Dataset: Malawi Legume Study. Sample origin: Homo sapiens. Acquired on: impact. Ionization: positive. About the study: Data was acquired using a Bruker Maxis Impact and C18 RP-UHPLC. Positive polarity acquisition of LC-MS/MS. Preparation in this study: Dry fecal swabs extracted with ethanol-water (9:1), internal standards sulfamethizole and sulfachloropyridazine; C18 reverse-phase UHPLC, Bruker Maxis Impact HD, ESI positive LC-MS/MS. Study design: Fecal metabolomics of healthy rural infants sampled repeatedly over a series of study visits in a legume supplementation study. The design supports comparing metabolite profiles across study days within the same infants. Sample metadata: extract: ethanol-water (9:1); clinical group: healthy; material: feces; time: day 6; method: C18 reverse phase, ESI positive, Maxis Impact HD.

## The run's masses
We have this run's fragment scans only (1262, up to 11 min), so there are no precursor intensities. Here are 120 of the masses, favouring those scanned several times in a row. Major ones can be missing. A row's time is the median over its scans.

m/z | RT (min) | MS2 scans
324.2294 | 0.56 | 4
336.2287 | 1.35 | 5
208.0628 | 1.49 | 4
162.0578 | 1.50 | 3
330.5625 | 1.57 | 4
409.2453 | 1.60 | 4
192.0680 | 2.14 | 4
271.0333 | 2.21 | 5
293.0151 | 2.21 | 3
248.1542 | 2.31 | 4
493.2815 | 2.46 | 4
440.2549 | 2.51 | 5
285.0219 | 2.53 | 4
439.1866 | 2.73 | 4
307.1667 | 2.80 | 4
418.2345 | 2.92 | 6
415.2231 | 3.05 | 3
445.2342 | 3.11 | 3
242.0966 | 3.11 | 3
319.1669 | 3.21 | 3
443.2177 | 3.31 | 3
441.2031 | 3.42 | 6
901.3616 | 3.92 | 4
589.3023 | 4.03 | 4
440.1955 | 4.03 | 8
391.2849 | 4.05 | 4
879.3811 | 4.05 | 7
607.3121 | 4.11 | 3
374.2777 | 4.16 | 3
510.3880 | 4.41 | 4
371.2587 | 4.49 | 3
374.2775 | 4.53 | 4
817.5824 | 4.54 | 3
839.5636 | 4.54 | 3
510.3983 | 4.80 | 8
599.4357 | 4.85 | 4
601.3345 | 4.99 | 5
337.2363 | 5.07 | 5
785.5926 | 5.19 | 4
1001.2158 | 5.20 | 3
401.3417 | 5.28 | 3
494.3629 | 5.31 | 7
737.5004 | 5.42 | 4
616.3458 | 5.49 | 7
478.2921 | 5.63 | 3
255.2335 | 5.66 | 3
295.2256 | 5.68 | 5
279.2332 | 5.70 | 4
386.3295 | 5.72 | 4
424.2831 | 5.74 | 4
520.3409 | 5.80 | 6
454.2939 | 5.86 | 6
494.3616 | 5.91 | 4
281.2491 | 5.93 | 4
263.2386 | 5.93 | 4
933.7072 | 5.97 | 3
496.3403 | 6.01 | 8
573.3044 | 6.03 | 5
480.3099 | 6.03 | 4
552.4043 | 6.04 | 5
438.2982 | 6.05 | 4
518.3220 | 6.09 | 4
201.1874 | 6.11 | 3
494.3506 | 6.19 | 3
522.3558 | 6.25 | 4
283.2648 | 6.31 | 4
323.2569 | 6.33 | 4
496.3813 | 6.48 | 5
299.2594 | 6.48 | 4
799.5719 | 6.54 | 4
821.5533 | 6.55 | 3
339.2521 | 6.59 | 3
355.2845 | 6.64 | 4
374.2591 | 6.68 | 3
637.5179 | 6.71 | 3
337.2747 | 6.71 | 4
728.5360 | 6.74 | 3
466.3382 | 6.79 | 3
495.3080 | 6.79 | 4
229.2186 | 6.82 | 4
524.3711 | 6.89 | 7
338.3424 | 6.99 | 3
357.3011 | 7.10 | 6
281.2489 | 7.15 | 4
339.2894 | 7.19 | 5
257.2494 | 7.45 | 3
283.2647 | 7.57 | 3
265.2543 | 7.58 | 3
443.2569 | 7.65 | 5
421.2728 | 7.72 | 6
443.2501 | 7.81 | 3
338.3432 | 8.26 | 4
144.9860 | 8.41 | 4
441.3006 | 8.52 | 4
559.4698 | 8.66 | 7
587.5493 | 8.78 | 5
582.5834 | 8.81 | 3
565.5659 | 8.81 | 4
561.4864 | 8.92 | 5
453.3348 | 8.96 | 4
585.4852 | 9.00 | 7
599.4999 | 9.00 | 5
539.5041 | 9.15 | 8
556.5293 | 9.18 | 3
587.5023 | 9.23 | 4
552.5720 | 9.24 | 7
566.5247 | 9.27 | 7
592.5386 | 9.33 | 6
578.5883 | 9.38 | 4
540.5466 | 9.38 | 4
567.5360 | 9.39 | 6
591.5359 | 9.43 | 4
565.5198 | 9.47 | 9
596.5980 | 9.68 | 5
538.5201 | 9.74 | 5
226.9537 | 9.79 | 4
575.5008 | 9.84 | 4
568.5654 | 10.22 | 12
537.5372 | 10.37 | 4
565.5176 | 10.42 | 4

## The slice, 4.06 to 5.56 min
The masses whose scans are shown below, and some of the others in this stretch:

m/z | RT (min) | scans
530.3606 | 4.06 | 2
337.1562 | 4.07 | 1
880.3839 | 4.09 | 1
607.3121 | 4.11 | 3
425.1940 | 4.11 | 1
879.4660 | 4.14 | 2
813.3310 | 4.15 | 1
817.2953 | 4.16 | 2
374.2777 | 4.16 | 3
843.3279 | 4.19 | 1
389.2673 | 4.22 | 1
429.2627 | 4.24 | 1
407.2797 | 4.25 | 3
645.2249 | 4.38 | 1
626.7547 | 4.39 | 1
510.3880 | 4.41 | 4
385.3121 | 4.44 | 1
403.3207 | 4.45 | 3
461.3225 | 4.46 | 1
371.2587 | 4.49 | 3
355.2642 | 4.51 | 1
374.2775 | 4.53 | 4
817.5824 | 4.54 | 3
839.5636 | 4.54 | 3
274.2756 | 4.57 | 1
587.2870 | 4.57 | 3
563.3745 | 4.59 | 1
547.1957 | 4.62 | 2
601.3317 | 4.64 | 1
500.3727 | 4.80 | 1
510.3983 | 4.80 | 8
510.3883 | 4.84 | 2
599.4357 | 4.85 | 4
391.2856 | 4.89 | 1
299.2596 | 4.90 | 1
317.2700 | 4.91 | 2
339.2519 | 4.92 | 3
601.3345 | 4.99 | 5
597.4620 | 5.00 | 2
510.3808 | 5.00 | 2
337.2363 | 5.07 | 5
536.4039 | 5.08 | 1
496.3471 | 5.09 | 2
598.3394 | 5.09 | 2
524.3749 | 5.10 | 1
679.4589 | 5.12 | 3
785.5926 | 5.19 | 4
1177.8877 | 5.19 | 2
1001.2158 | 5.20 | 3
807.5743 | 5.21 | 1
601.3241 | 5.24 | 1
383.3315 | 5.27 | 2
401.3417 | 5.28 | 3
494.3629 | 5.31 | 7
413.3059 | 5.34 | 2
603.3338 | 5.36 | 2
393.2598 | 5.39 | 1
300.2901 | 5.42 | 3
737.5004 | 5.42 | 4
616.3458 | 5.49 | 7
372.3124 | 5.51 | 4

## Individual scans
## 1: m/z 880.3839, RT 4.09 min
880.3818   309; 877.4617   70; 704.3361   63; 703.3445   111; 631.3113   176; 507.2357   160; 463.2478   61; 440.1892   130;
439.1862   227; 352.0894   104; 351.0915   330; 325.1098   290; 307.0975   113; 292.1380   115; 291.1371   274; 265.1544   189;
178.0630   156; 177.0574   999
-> Likely formula C48H54N4O12 ([M+H]+, ion C48H55N4O12+). What was isolated is the M+1 isotope of that ion.

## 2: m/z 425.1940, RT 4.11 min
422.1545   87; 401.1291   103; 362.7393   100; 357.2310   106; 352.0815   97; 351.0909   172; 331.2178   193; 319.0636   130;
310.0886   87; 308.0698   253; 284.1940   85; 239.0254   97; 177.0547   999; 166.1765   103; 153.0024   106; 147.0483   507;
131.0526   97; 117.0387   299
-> Ion formula probably C25H29O6+. A better scan would help confirm this.

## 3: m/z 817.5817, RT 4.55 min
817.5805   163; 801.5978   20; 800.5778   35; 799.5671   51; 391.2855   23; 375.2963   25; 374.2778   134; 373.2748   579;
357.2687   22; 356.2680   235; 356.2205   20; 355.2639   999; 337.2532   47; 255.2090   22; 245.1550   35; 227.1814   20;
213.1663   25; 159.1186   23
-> Composition C48H81O10+; not identified further. Likely class: Steroids and steroid derivatives.
Annotated peaks:
  337.2532 C24H33O+
  355.2639 C24H35O2+
  373.2748 C24H37O3+
  799.5671 C48H79O9+ (loss of H2O)
  817.5805 precursor

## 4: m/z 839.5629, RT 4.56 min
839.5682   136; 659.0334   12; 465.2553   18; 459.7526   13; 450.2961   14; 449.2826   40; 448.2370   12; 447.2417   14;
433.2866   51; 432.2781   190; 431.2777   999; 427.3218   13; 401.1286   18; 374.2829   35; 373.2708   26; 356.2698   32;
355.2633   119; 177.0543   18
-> Composition C48H80NaO10+; not identified further. Likely class: Steroids and steroid derivatives.

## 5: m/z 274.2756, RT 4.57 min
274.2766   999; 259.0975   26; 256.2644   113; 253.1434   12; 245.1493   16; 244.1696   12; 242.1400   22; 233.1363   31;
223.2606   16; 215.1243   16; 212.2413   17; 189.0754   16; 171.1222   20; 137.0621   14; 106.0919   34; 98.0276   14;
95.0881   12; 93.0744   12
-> Ion formula probably C16H36NO2+.

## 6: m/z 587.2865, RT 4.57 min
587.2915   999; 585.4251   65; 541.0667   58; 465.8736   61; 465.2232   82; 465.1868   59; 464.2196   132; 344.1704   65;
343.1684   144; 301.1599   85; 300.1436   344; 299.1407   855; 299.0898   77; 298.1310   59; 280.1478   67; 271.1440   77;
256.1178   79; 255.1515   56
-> Ion formula probably C33H39N4O6+. Likely class: Tetrapyrroles and derivatives.
Annotated peaks:
  256.1178 C12H18NO5+
  271.1440 C16H19N2O2+
  299.1407 C17H19N2O3+
  301.1599 C22H21O+
  343.1684 C24H23O2+
  587.2915 precursor

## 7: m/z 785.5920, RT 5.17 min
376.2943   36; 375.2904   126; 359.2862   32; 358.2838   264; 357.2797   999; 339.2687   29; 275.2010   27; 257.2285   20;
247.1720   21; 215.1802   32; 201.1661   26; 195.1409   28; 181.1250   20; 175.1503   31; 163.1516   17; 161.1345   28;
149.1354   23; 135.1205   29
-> Composition C48H81O8+; not identified further. A better scan would help confirm this.
Annotated peaks:
  357.2797 C24H37O2+
  375.2904 C24H39O3+

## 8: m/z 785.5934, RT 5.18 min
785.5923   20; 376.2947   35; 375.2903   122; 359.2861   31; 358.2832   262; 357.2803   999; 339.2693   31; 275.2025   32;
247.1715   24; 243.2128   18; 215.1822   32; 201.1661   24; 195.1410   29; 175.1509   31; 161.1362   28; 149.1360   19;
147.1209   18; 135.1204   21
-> Composition C48H81O8+; not identified further. A better scan would help confirm this.
Annotated peaks:
  357.2803 C24H37O2+
  375.2903 C24H39O3+
  785.5923 precursor

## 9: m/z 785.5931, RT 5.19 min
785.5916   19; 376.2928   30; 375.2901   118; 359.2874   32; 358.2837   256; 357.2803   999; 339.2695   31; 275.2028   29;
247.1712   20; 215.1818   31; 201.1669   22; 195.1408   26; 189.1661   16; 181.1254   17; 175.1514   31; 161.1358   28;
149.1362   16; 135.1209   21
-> Composition C48H81O8+; not identified further. A better scan would help confirm this.
Annotated peaks:
  357.2803 C24H37O2+
  375.2901 C24H39O3+
  785.5916 precursor

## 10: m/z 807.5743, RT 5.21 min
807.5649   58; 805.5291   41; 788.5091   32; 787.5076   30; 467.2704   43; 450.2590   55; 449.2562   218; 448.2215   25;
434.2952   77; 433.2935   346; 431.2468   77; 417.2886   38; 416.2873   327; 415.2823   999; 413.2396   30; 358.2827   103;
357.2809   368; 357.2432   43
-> Composition C48H80NaO8+; not identified further.
Annotated peaks:
  357.2432 C23H33O3+
  357.2809 C24H37O2+
  449.2562 C25H37O7+

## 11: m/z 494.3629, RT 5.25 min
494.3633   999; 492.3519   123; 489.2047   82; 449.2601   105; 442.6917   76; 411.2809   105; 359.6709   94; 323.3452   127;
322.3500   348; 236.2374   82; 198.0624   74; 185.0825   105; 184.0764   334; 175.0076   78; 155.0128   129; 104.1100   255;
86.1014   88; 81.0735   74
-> Ion formula probably C25H53NO6P+. A better scan would help confirm this.

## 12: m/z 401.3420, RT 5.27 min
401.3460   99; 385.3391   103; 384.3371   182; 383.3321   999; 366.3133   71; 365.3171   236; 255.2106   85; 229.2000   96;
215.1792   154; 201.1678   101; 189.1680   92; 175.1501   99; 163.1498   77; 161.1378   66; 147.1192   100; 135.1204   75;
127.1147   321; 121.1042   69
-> Composition C27H45O2+; not identified further. Likely class: Steroids and steroid derivatives. A better scan would help confirm this.
Annotated peaks:
  215.1792 C16H23+
  255.2106 C19H27+
  383.3321 C27H43O+ (loss of H2O)
  401.3460 precursor
Possible structures (probability):
  20,22-dihydroxycholesterol, CC(C)CCC(O)C(C)(O)C1CCC2C3CC=C4CC(O)CCC4(C)C3CCC21C as [M+H-H2O]+ (9%)
  alfacalcidol, C=C1C(=CC=C2CCCC3(C)C2CCC3C(C)CCCC(C)C)CC(O)CC1O as [M+H]+ (8%)
  7alpha,25-dihydroxycholesterol, CC(CCCC(C)(C)O)C1CCC2C3C(O)C=C4CC(O)CCC4(C)C3CCC12C as [M+H-H2O]+ (7%)
  24-oxocholesterol (LMST01010133), CC(C)C(=O)CCC(C)C1CCC2C3CC=C4CC(O)CCC4(C)C3CCC12C as [M+H]+ (3%)
  none of these (73%)

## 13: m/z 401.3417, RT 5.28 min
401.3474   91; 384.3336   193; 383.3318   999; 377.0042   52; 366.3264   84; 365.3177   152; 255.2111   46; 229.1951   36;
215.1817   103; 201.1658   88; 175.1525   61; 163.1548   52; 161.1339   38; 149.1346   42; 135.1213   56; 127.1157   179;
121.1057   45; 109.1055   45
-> Composition C27H45O2+; not identified further. A better scan would help confirm this.
Annotated peaks:
  255.2111 C19H27+
  365.3177 C27H41+ (loss of 2 H2O)
  383.3318 C27H43O+ (loss of H2O)
Possible structures (probability):
  20,22-dihydroxycholesterol, CC(C)CCC(O)C(C)(O)C1CCC2C3CC=C4CC(O)CCC4(C)C3CCC21C as [M+H-H2O]+ (9%)
  alfacalcidol, C=C1C(=CC=C2CCCC3(C)C2CCC3C(C)CCCC(C)C)CC(O)CC1O as [M+H]+ (8%)
  7alpha,25-dihydroxycholesterol, CC(CCCC(C)(C)O)C1CCC2C3C(O)C=C4CC(O)CCC4(C)C3CCC12C as [M+H-H2O]+ (7%)
  24-oxocholesterol (LMST01010133), CC(C)C(=O)CCC(C)C1CCC2C3CC=C4CC(O)CCC4(C)C3CCC12C as [M+H]+ (3%)
  none of these (73%)

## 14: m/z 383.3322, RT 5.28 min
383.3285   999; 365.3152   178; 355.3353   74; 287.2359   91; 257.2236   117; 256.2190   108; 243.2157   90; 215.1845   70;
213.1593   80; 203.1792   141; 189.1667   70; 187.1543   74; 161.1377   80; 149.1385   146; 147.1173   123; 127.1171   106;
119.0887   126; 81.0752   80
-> Composition C27H43O+; not identified further.

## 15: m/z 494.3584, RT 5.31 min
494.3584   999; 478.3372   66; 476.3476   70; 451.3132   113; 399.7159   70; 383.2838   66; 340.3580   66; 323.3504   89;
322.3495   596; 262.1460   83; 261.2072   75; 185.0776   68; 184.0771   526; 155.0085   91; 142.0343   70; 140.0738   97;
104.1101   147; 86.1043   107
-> Ion formula probably C25H53NO6P+. A better scan would help confirm this.

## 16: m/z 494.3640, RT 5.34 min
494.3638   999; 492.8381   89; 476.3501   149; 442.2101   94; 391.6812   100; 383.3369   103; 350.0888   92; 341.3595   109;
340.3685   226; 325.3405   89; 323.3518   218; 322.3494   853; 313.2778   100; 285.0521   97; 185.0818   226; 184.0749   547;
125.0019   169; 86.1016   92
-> Ion formula probably C25H53NO6P+. A better scan would help confirm this.

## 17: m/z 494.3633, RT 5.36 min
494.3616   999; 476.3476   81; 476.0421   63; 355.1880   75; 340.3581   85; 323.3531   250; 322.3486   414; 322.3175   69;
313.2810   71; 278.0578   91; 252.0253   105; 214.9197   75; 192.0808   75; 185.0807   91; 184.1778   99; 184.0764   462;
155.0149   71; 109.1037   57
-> Ion formula probably C25H53NO6P+. A better scan would help confirm this.

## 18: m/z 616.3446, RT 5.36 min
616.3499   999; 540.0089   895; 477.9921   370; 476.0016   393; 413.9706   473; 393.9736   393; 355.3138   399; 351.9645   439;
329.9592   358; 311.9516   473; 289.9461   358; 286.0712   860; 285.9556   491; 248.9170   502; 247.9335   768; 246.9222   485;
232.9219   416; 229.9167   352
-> Ion formula probably C27H55NO12P+. A better scan would help confirm this. Much of the strong signal is not assigned to this ion.

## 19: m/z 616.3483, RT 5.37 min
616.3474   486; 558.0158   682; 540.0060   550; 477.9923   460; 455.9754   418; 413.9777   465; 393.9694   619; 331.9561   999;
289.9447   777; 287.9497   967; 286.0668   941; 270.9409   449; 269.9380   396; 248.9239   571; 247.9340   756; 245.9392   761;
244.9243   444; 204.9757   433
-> Ion formula probably C27H55NO12P+. A better scan would help confirm this. Much of the strong signal is not assigned to this ion.

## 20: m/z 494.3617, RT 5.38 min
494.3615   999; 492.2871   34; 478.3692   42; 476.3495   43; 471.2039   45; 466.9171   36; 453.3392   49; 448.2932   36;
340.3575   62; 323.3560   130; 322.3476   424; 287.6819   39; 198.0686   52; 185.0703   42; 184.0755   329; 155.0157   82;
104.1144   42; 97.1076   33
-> Ion formula probably C25H53NO6P+.
Annotated peaks:
  322.3476 C22H44N+
  340.3575 C22H46NO+
  476.3495 C25H51NO5P+ (loss of H2O)
  494.3615 precursor
Possible structures for C25H52NO6P [M+H]+ (probability):
  CCCCCCCCCCCCCCCCC(COP(=O)([O-])OCC[N+](C)(C)C)OC(C)=O (10%)
  none of these (90%)

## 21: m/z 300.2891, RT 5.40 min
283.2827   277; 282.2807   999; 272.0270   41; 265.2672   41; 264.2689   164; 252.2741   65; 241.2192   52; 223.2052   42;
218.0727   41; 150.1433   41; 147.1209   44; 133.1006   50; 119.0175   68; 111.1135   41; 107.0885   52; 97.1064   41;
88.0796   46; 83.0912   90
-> Likely formula C18H37NO2 ([M+H]+, ion C18H38NO2+).
Annotated peaks:
  133.1006 C10H13+
  223.2052 C15H27O+
  264.2689 C18H34N+ (loss of 2 H2O)
  282.2807 C18H36NO+ (loss of H2O)

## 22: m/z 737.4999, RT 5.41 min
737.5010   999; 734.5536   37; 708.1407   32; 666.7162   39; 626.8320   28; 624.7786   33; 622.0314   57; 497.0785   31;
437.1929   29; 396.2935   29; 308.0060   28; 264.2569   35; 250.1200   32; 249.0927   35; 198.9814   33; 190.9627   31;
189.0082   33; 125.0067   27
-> Composition C36H74NaO13+; not identified further. Another ion of the same compound would help confirm this.

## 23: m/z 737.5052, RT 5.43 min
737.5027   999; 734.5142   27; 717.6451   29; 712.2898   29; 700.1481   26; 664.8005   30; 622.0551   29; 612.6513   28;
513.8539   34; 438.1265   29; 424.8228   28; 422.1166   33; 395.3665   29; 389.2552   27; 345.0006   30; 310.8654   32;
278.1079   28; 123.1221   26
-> Composition C36H74NaO13+; not identified further. Another ion of the same compound would help confirm this.

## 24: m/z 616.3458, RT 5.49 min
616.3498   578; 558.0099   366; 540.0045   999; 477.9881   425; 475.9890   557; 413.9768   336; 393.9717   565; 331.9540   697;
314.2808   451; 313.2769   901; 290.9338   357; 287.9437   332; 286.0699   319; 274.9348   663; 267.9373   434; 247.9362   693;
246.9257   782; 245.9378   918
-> Ion formula probably C27H55NO12P+. A better scan would help confirm this. Much of the strong signal is not assigned to this ion.

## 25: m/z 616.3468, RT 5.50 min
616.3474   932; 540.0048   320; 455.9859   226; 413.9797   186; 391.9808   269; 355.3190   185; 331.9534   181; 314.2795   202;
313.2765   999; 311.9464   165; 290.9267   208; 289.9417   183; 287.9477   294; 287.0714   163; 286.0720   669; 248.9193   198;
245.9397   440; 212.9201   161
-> Ion formula probably C27H55NO12P+.

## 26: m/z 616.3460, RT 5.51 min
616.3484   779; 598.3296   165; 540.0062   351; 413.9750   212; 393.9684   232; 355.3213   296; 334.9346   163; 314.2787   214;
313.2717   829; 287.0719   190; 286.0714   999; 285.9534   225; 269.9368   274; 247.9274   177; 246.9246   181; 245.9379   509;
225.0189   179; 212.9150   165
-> Ion formula probably C27H55NO12P+.

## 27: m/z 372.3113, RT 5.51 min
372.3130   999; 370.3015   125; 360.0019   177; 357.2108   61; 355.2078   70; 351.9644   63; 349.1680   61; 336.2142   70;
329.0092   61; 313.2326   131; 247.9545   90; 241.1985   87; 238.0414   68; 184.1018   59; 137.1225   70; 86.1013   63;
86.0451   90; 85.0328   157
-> Ion formula probably C21H42NO4+. A better scan would help confirm this.

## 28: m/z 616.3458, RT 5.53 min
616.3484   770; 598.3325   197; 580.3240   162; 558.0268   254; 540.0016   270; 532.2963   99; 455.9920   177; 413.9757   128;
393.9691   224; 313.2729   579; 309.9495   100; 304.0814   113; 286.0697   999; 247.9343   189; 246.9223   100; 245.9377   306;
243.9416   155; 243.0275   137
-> Likely formula C27H54NO12P ([M+H]+, ion C27H55NO12P+). A better scan would help confirm this.
Annotated peaks:
  313.2729 C19H37O3+
  580.3240 C27H51NO10P+ (loss of 2 H2O)
  598.3325 C27H53NO11P+ (loss of H2O)
  616.3484 precursor
Possible structures for C27H54NO12P [M+H]+ (probability):
  CCCCCCCCCCCCCCCC(=O)OCC(O)COP(=O)(O)OCCNCC1(O)OCC(O)C(O)C1O (24%)
  CCCCCCCCCCCCCCCC(=O)OC(CO)COP(=O)(O)OCCNCC1(O)OCC(O)C(O)C1O (15%)
  none of these (61%)

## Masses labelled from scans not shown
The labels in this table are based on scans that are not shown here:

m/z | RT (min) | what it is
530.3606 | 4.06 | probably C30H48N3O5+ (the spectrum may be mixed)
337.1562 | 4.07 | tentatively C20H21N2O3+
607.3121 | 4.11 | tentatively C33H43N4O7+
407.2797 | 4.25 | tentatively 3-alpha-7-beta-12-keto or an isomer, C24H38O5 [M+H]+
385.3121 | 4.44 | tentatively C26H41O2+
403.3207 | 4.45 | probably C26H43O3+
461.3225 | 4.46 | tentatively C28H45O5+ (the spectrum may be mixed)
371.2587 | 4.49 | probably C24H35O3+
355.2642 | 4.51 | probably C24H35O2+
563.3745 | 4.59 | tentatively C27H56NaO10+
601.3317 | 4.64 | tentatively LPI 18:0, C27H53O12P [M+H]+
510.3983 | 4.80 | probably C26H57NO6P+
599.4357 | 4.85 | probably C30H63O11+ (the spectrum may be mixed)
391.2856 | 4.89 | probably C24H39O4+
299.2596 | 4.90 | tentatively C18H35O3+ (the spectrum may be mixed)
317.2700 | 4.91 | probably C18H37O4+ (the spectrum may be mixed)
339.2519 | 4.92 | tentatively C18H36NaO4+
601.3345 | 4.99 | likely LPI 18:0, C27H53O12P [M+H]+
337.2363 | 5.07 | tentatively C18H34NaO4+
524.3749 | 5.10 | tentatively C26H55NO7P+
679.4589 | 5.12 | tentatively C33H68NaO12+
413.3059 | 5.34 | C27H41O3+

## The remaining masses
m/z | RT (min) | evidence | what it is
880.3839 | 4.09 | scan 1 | perhaps an isotope peak of C48H55N4O12+
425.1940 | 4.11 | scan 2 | tentatively C25H29O6+
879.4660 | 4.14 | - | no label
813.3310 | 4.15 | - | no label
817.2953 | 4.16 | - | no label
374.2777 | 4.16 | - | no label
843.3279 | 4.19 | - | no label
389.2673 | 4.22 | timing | probably [M+H-H2O]+ of the molecule that gives 407.2797 (tentatively 3-alpha-7-beta-12-keto or an isomer)
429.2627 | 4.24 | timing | probably [M+Na]+ of the molecule that gives 407.2797 (tentatively 3-alpha-7-beta-12-keto or an isomer)
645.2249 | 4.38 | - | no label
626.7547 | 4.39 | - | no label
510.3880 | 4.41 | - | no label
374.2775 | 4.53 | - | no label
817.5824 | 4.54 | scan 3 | C48H81O10+
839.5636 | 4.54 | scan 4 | C48H80NaO10+
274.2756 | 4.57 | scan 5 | tentatively C16H36NO2+
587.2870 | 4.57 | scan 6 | tentatively C33H39N4O6+
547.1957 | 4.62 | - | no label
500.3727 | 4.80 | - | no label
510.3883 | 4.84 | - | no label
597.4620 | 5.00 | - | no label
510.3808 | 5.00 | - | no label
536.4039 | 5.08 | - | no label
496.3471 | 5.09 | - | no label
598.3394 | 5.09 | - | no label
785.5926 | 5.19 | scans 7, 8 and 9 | probably C48H81O8+
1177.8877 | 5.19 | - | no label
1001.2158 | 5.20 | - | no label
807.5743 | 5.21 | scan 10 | C48H80NaO8+
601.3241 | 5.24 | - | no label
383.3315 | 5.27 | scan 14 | probably C27H43O+
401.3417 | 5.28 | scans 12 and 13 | probably C27H45O2+
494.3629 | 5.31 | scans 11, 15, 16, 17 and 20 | tentatively C25H53NO6P+
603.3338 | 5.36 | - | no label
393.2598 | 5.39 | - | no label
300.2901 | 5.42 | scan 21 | probably C18H37NO2 [M+H]+
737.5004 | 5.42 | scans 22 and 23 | probably C36H74NaO13+
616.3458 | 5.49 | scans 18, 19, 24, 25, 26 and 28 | probably C27H54NO12P [M+H]+
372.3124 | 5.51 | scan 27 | tentatively C21H42NO4+

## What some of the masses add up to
- At 4.25 min, 3 masses probably come from one molecule, tentatively 3-alpha-7-beta-12-keto or an isomer (C24H38O5): 407.2797 [M+H]+, 429.2627 [M+Na]+ and 389.2673 [M+H-H2O]+.